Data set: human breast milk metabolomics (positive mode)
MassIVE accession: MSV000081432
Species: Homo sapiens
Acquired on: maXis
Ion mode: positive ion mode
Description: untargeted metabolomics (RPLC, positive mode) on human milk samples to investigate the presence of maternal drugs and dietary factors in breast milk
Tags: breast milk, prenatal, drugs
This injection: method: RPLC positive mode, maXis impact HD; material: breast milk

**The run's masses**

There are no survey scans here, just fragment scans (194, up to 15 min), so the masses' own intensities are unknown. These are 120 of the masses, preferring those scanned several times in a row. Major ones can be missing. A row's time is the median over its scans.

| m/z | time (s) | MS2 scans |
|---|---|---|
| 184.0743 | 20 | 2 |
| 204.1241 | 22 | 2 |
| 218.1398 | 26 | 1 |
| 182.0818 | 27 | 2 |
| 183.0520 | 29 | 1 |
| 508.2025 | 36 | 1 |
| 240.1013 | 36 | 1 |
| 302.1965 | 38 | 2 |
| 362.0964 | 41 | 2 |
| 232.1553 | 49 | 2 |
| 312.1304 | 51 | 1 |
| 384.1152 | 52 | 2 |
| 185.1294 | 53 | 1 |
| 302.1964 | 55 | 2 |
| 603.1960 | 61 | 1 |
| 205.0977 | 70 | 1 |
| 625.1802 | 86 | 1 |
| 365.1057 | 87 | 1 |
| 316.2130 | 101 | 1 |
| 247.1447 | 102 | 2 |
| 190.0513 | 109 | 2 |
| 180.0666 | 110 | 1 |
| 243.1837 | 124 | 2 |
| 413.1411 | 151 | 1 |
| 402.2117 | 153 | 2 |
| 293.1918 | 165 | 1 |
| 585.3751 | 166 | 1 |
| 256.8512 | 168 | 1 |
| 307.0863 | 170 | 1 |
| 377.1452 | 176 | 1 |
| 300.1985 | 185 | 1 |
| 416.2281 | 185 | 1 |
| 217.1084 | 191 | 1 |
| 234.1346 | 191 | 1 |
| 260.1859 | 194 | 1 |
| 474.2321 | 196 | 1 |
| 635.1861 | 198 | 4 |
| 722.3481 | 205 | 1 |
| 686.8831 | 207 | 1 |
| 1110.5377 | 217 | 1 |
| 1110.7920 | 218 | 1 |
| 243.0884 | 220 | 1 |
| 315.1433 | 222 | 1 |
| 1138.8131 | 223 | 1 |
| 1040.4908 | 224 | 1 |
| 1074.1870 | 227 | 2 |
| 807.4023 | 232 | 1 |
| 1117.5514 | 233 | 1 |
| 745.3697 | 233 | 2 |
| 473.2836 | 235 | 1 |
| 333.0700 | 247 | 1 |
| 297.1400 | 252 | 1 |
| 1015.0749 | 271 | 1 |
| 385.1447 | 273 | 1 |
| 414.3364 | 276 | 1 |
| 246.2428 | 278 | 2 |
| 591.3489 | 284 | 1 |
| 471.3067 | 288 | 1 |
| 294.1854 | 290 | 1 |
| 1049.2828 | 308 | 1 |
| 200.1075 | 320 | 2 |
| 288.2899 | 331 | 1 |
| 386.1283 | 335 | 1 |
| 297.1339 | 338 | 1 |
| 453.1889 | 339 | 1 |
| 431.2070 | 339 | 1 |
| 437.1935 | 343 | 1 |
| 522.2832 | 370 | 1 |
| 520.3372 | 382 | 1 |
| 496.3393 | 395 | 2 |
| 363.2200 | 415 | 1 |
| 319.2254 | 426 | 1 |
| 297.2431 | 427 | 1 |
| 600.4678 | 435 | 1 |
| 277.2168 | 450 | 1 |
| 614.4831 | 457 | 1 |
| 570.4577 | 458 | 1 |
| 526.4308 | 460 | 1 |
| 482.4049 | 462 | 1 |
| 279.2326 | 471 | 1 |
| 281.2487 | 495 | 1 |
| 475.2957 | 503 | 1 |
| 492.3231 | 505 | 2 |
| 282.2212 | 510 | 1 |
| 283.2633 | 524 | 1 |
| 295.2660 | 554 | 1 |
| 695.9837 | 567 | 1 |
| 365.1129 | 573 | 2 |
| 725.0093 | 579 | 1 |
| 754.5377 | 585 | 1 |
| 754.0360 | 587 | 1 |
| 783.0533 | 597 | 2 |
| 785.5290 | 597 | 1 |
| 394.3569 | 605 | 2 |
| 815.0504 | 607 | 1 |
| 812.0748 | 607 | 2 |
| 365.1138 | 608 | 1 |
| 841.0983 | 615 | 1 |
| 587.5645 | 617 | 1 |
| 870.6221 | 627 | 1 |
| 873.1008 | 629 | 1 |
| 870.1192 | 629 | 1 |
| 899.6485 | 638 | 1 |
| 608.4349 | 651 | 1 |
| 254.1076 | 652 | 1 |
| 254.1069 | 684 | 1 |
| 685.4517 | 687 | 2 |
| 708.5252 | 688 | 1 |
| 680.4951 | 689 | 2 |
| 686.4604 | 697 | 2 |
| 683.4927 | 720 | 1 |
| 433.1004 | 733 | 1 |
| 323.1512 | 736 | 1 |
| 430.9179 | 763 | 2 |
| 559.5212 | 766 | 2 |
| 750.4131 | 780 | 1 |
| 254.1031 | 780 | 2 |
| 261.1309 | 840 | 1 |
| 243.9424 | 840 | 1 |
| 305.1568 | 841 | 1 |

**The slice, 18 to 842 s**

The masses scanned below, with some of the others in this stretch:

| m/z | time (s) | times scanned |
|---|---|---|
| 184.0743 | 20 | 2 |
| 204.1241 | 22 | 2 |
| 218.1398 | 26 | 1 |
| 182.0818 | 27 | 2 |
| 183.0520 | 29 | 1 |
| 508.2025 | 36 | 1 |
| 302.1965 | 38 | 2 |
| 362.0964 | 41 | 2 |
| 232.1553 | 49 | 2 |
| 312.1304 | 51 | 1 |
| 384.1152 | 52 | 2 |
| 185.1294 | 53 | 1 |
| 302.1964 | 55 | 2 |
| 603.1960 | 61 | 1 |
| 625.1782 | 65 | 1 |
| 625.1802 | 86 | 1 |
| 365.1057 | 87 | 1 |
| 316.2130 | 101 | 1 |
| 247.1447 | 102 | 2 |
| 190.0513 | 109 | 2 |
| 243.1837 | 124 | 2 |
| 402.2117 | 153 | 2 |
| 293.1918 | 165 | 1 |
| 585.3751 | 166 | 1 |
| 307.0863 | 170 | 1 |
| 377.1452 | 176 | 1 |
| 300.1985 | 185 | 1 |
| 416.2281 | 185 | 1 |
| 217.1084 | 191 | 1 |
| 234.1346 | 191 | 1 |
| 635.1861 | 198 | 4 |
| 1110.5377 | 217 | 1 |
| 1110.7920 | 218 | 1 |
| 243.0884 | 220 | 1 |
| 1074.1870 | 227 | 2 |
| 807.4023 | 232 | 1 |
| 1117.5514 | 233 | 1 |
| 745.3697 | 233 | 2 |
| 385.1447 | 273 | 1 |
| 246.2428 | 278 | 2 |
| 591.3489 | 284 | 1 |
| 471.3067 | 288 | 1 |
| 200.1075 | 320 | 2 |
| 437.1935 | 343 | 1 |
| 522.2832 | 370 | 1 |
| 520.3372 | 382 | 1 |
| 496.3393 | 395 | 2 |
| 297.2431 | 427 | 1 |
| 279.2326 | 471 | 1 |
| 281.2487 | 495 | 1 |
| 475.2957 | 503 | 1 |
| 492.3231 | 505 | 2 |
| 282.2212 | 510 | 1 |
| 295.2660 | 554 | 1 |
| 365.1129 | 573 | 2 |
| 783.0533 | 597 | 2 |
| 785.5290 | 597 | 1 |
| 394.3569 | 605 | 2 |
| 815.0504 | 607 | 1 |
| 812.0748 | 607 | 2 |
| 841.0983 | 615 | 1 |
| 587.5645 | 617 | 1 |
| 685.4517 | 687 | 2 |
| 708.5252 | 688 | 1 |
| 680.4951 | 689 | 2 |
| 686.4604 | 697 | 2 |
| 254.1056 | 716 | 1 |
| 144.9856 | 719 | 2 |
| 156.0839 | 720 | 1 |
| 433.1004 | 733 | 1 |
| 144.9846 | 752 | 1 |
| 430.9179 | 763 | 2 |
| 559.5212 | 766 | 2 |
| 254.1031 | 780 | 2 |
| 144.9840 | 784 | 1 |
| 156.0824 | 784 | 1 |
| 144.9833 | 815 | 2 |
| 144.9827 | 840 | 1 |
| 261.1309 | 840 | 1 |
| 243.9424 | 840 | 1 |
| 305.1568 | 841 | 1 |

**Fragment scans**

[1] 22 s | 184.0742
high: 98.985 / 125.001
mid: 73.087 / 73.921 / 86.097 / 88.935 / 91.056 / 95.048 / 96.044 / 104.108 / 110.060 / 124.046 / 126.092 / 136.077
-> Tentative composition C5H15NO4P+. Confidence 0.84. Class: Organic phosphoric acids and derivatives.
Fragment ions:
- 125.001 = C2H6O4P+ loss of C3H9N
- 104.108 = C5H14NO+ loss of HPO3
- 98.985 = H4O4P+ loss of C5H11N
- 96.044 = C5H6NO+
- 86.097 = C5H12N+ loss of H3PO4

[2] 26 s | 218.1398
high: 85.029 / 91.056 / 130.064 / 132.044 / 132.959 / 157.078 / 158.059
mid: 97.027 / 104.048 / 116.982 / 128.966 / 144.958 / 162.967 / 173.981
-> Tentative composition C10H20NO4+. Some main peaks are unassigned, so the spectrum may be mixed.

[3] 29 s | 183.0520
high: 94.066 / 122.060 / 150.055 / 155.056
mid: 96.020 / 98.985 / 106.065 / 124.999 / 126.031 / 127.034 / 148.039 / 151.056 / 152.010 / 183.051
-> Tentative composition C6H7N4O3+.

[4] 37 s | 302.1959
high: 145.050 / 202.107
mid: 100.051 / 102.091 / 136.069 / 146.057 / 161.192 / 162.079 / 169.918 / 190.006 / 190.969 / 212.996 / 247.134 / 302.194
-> C15H28NO5+; most likely C15H27NO5 as [M+H]+. No structure assigned. A better scan would help confirm this. Confidence 0.70.
Fragment ions:
- 302.194 = precursor
- 202.107 = C9H16NO4+ loss of C6H12O
- 145.050 = C6H9O4+ loss of C9H19NO
- 102.091 = C5H12NO+
Possible structures for C15H27NO5 [M+H]+ (probability):
- 0.17 CC1(C)CC(O)CC(C)(C)N1CCOC(=O)CCC(=O)O
- 0.14 CC1(C)CC(O)CC(C)(C)N1CCOC(=O)CCOC=O
- 0.69 not listed

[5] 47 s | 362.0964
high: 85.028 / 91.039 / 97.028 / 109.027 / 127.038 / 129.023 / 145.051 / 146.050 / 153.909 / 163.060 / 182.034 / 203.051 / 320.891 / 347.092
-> Mass differences fit C6H12O6 to 182.034. Low-mass fragments fit 91.039 C3H7O3+. No formula scored well. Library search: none.

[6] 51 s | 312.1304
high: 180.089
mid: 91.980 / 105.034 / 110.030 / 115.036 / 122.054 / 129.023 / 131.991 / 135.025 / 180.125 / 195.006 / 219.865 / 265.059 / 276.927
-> Tentatively N2,N2-Dimethylguanosine, CN(C)c1nc2c(ncn2C2OC(CO)C(O)C2O)c(=O)[nH]1 (C12H17N5O5, [M+H]+). A better scan would help confirm this. Confidence 0.53.
Fragment ions:
- 180.125 = C8H14N5+ loss of C4H4O5
- 180.089 = C7H10N5O+ loss of C5H8O4
- 105.034 = C7H5O+
Possible structures for C12H17N5O5 [M+H]+ (probability):
- 0.53 N2,N2-Dimethylguanosine, CN(C)c1nc2c(ncn2C2OC(CO)C(O)C2O)c(=O)[nH]1
- 0.47 not listed

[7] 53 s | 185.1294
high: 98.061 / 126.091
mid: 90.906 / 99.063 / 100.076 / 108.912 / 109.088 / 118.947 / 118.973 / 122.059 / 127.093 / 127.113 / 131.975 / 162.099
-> Tentatively N-[3-(2-oxopyrrolidin-1-yl)propyl]acetamide, CC(=O)NCCCN1CCCC1=O (C9H16N2O2, [M+H]+). Confidence 0.67.
Fragment ions:
- 127.113 = C8H15O+ loss of CH2N2O
- 126.091 = C7H12NO+ loss of C2H5NO
- 122.059 = C7H8NO+
- 100.076 = C5H10NO+ loss of C4H7NO
- 98.061 = C5H8NO+ loss of C4H9NO
Possible structures for C9H16N2O2 [M+H]+ (probability):
- 0.67 N-[3-(2-oxopyrrolidin-1-yl)propyl]acetamide, CC(=O)NCCCN1CCCC1=O
- 0.33 not listed

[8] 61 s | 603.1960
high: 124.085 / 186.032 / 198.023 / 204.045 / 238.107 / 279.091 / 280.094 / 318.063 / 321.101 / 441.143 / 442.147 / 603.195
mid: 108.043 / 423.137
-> Tentatively Cc1cc(C)nc(NS(=O)(=O)c2ccc(NC3OC(CO)C(OC4OC(CO)C(O)C(O)C4O)C(O)C3O)cc2)n1 or a related isomer (C24H34N4O12S, [M+H]+). Confidence 0.60.
Fragment ions:
- 603.195 = precursor
- 238.107 = C12H16NO4+

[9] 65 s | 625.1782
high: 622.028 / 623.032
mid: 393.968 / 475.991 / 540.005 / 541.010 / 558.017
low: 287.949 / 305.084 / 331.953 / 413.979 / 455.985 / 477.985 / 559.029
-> Comes out with scan 8, and the two masses fit one molecule, C24H34N4O12S, as [M+H]+ there and [M+Na]+ here. Going by this scan only: The ion is C28H33O16+. Some main peaks are unassigned, so the spectrum may be mixed.

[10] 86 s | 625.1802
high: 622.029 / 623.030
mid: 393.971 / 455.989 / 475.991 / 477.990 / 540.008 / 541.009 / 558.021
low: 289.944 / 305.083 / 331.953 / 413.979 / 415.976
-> The ion is C28H33O16+. Some main peaks are unassigned, so the spectrum may be mixed.

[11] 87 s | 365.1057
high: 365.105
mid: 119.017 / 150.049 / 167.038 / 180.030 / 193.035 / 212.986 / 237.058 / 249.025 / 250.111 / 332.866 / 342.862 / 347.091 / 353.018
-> Tentative composition C12H22NaO11+. A better scan would help confirm this.

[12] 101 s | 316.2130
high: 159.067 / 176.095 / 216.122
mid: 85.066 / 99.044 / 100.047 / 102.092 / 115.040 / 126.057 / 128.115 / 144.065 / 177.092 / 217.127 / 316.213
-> C16H30NO5+; most likely C16H29NO5 as [M+H]+. No structure assigned. Confidence 0.76.
Fragment ions:
- 316.213 = precursor
- 216.122 = C10H18NO4+ loss of C6H12O
- 159.067 = C7H11O4+ loss of C9H19NO
- 144.065 = C6H10NO3+ loss of C10H20O2
- 115.040 = C5H7O3+
- 102.092 = C5H12NO+
- 99.044 = C5H7O2+
- 85.066 = C5H9O+
Possible structures for C16H29NO5 [M+H]+ (probability):
- 0.49 COC(=O)CCC(=O)OCCN1C(C)(C)CC(O)CC1(C)C
- 0.04 C=C(CC(=O)OC)OOCCN1C(C)(C)CC(O)CC1(C)C
- 0.47 not listed

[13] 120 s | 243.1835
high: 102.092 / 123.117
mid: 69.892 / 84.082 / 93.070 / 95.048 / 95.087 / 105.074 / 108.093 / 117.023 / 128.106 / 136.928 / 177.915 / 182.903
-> Low-mass fragments fit 95.087 C7H11+, 93.070 C7H9+, 84.082 C5H10N+. No formula scored well. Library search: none.

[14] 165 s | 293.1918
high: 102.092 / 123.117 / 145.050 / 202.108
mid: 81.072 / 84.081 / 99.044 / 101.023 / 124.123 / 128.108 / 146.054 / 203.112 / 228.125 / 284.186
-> Low-mass fragments fit 84.081 C5H10N+, 81.072 C6H9+. No formula scored well. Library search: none.

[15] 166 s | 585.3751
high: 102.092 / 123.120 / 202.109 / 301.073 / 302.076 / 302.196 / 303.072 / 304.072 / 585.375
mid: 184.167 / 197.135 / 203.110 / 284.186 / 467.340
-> Tentative composition C30H53N2O9+. A better scan would help confirm this. Confidence 0.73.
Fragment ions:
- 585.375 = precursor
- 467.340 = C27H47O6+ loss of C3H6N2O3
- 303.072 = C12H15O9+
- 302.196 = C15H28NO5+
- 301.073 = C16H13O6+
- 284.186 = C15H26NO4+
- 202.109 = C9H16NO4+
- 102.092 = C5H12NO+

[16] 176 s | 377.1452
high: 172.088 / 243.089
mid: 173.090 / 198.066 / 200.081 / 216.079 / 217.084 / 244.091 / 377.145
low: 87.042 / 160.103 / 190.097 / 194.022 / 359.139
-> C17H20N4O6, [M+H]+: Riboflavin or an isomer (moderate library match). Cc1cc2nc3c(O)nc(=O)nc-3n(CC(O)C(O)C(O)CO)c2cc1C.
Fragment ions:
- 377.145 = precursor
- 200.081 = C11H10N3O+ loss of C6H11NO5
- 198.066 = C11H8N3O+ loss of C6H13NO5
- 190.097 = C10H12N3O+ loss of C7H9NO5
- 172.088 = C10H10N3+

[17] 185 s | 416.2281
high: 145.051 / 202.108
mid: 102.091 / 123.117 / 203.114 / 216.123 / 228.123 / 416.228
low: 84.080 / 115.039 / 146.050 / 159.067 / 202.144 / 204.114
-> C20H34NO8+; most likely C20H33NO8 as [M+H]+. No structure assigned. Confidence 0.91.
Fragment ions:
- 416.228 = precursor
- 228.123 = C11H18NO4+ loss of C9H16O4
- 216.123 = C10H18NO4+
- 202.108 = C9H16NO4+
- 145.051 = C6H9O4+
- 123.117 = C9H15+
- 115.039 = C5H7O3+
- 102.091 = C5H12NO+
Possible structures for C20H33NO8 [M+H]+ (probability):
- 0.21 COC(=O)CCC(=O)OC1CC(C)(C)N(CCOC(=O)CCC(=O)O)C(C)(C)C1 (in silico)
- 0.79 not listed

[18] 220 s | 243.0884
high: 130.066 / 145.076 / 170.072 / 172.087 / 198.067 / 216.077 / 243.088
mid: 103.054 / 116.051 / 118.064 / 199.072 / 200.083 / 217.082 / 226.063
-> Level 3: C12H10N4O2 | [M+H]+ | lumichrome or isomer | Cc1cc2nc3nc(O)nc(O)c3nc2cc1C. Belongs to Organoheterocyclic compounds > Pteridines and derivatives.
Fragment ions:
- 243.088 = precursor
- 216.077 = C11H10N3O2+ loss of HCN
- 200.083 = C11H10N3O+ loss of HNCO
- 198.067 = C11H8N3O+ loss of CH3NO
- 172.087 = C10H10N3+ loss of C2HNO2
- 170.072 = C10H8N3+ loss of C2H3NO2
- 145.076 = C9H9N2+ loss of C3H2N2O2
- 130.066 = C9H8N+ loss of C3H3N3O2
- 118.064 = C8H8N+ loss of C4H3N3O2
- 103.054 = C8H7+ loss of C4H4N4O2

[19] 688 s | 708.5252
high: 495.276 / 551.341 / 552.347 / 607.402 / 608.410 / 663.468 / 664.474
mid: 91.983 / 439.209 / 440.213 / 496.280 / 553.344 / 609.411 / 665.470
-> Mass differences fit C2H7N to 663.468. Tentative formulas, best first: C37H74NO11+ 0.21. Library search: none.

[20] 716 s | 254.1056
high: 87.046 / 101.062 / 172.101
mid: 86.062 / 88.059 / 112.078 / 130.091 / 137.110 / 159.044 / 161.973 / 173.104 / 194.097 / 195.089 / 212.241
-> Low-mass fragments fit 112.078 C6H10NO+. No formula scored well. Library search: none.

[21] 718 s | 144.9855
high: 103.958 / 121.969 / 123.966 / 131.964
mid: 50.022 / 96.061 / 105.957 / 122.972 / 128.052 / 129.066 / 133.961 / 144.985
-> Reads as inorganic or metal-containing ion. Confidence 0.80.

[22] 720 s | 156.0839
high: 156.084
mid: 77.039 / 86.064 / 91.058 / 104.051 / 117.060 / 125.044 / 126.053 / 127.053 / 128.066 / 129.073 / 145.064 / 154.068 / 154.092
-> Mass differences fit HCN to 129.073. No formula scored well. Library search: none.

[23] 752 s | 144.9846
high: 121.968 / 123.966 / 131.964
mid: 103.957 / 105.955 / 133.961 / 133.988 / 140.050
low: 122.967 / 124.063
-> Reads as inorganic or metal-containing ion. Confidence 0.80.

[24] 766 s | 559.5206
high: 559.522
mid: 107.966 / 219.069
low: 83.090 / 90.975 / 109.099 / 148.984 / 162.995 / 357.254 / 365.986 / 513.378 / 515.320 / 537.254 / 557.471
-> Tentative composition C34H68N2NaO2+. Another ion of the same compound would help confirm this.

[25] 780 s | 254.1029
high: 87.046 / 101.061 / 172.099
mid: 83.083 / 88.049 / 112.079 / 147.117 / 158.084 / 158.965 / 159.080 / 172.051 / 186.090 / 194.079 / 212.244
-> Tentative composition C10H17NNaO5+. A better scan would help confirm this.

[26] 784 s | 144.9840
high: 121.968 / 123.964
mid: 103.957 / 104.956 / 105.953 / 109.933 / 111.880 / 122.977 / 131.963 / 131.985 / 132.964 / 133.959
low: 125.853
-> Reads as inorganic or metal-containing ion. Confidence 0.80.

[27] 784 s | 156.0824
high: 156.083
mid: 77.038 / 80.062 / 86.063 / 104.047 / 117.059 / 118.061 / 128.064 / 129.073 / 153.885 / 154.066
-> Tentative composition C11H10N+.

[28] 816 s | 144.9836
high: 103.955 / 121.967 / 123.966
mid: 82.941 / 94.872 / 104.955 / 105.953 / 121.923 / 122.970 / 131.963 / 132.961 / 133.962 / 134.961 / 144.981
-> Reads as inorganic or metal-containing ion. Confidence 0.80.

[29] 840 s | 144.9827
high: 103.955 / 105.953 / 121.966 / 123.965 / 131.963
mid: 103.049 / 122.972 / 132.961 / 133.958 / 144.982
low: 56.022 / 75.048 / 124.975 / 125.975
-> Reads as inorganic or metal-containing ion. Confidence 0.80.

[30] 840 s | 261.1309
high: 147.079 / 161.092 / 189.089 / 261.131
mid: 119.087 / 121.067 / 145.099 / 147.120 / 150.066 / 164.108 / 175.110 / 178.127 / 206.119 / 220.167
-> No formula scored well. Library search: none.

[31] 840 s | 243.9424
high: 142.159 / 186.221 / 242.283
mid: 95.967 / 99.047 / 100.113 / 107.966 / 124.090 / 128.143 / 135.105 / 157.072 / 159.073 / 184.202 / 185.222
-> No formula scored well. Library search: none.

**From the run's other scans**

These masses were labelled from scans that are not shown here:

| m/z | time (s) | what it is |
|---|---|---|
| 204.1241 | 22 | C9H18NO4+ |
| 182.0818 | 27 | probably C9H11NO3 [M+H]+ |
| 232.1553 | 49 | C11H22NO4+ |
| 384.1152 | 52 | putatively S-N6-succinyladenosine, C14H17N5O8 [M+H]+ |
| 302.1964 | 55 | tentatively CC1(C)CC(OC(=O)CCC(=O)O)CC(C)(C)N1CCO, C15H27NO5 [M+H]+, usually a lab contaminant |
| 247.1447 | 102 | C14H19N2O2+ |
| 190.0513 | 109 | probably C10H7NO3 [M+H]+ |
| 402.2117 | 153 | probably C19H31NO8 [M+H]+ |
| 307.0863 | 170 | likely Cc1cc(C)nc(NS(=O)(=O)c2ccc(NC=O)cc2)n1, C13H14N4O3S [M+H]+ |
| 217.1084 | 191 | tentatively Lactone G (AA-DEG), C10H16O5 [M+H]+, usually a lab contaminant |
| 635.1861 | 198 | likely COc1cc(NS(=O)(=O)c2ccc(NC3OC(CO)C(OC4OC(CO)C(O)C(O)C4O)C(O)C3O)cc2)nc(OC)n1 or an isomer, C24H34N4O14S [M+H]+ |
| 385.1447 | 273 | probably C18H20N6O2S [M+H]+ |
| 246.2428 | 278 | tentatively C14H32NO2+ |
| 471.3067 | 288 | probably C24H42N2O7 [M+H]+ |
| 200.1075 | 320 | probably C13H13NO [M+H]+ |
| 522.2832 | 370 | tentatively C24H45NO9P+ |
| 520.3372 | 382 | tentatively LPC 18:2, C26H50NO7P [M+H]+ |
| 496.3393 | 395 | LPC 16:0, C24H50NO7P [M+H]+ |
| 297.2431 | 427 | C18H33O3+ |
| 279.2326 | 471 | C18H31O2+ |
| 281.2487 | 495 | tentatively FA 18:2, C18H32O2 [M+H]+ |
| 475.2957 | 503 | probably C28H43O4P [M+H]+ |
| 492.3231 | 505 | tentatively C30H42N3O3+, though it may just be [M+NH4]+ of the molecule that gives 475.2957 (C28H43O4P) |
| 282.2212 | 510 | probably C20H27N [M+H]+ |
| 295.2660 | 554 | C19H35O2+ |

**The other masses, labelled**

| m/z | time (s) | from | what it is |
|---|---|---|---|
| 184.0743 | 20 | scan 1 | tentatively C5H15NO4P+ |
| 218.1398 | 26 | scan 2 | tentatively C10H20NO4+ (the spectrum may be mixed) |
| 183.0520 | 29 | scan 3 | tentatively C6H7N4O3+ |
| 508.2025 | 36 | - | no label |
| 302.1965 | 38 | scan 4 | probably C15H27NO5 [M+H]+ |
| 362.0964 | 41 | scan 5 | no label |
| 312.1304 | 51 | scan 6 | tentatively N2,N2-Dimethylguanosine, C12H17N5O5 [M+H]+ |
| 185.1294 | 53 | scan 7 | tentatively N-[3-(2-oxopyrrolidin-1-yl)propyl]acetamide, C9H16N2O2 [M+H]+ |
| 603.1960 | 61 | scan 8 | tentatively Cc1cc(C)nc(NS(=O)(=O)c2ccc(NC3OC(CO)C(OC4OC(CO)C(O)C(O)C4O)C(O)C3O)cc2)n1 or an isomer, C24H34N4O12S [M+H]+ |
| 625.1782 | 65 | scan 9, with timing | probably C28H33O16+ (the spectrum may be mixed), though it may just be [M+Na]+ of the molecule that gives 603.1960 (C24H34N4O12S) |
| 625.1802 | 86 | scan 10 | probably C28H33O16+ (the spectrum may be mixed) |
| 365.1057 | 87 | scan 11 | tentatively C12H22NaO11+ |
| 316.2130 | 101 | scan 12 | probably C16H29NO5 [M+H]+ |
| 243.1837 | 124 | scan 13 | no label |
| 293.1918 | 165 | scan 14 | no label |
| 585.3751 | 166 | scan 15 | tentatively C30H53N2O9+ |
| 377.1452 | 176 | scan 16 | tentatively Riboflavin or an isomer, C17H20N4O6 [M+H]+ |
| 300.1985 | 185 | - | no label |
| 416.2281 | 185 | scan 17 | probably C20H33NO8 [M+H]+ |
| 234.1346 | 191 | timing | probably [M+NH4]+ of the molecule that gives 217.1084 (tentatively Lactone G (AA-DEG)), usually a lab contaminant |
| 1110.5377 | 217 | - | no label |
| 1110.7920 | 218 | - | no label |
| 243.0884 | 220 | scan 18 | tentatively lumichrome or an isomer, C12H10N4O2 [M+H]+ |
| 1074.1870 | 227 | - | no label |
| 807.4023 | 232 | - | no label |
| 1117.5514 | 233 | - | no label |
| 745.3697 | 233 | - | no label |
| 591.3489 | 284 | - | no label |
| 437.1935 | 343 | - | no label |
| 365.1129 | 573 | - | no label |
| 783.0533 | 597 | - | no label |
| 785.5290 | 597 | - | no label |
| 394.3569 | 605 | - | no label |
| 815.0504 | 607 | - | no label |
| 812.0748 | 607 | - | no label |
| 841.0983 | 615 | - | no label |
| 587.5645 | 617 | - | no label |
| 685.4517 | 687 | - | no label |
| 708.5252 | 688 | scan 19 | no label |
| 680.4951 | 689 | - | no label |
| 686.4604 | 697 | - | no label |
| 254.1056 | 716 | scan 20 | no label |
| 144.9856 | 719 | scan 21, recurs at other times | probably an inorganic or metal-containing ion (perhaps background, or a peak's tail) |
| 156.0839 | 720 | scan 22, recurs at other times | no label (perhaps background, or a peak's tail) |
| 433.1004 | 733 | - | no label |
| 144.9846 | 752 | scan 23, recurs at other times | probably an inorganic or metal-containing ion (perhaps background, or a peak's tail) |
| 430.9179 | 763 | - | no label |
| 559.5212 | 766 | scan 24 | tentatively C34H68N2NaO2+ |
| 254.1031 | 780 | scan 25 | tentatively C10H17NNaO5+ |
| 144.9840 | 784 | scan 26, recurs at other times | probably an inorganic or metal-containing ion (perhaps background, or a peak's tail) |
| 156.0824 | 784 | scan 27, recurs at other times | tentatively C11H10N+ (perhaps background, or a peak's tail) |
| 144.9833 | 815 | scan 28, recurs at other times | probably an inorganic or metal-containing ion (perhaps background, or a peak's tail) |
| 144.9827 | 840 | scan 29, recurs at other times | probably an inorganic or metal-containing ion (perhaps background, or a peak's tail) |
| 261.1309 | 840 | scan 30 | no label |
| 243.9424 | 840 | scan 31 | no label |
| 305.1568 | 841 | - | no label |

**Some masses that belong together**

- At 191 s, 2 masses probably come from one molecule, tentatively Lactone G (AA-DEG) (C10H16O5), usually a lab contaminant: 217.1084 [M+H]+ and 234.1346 [M+NH4]+.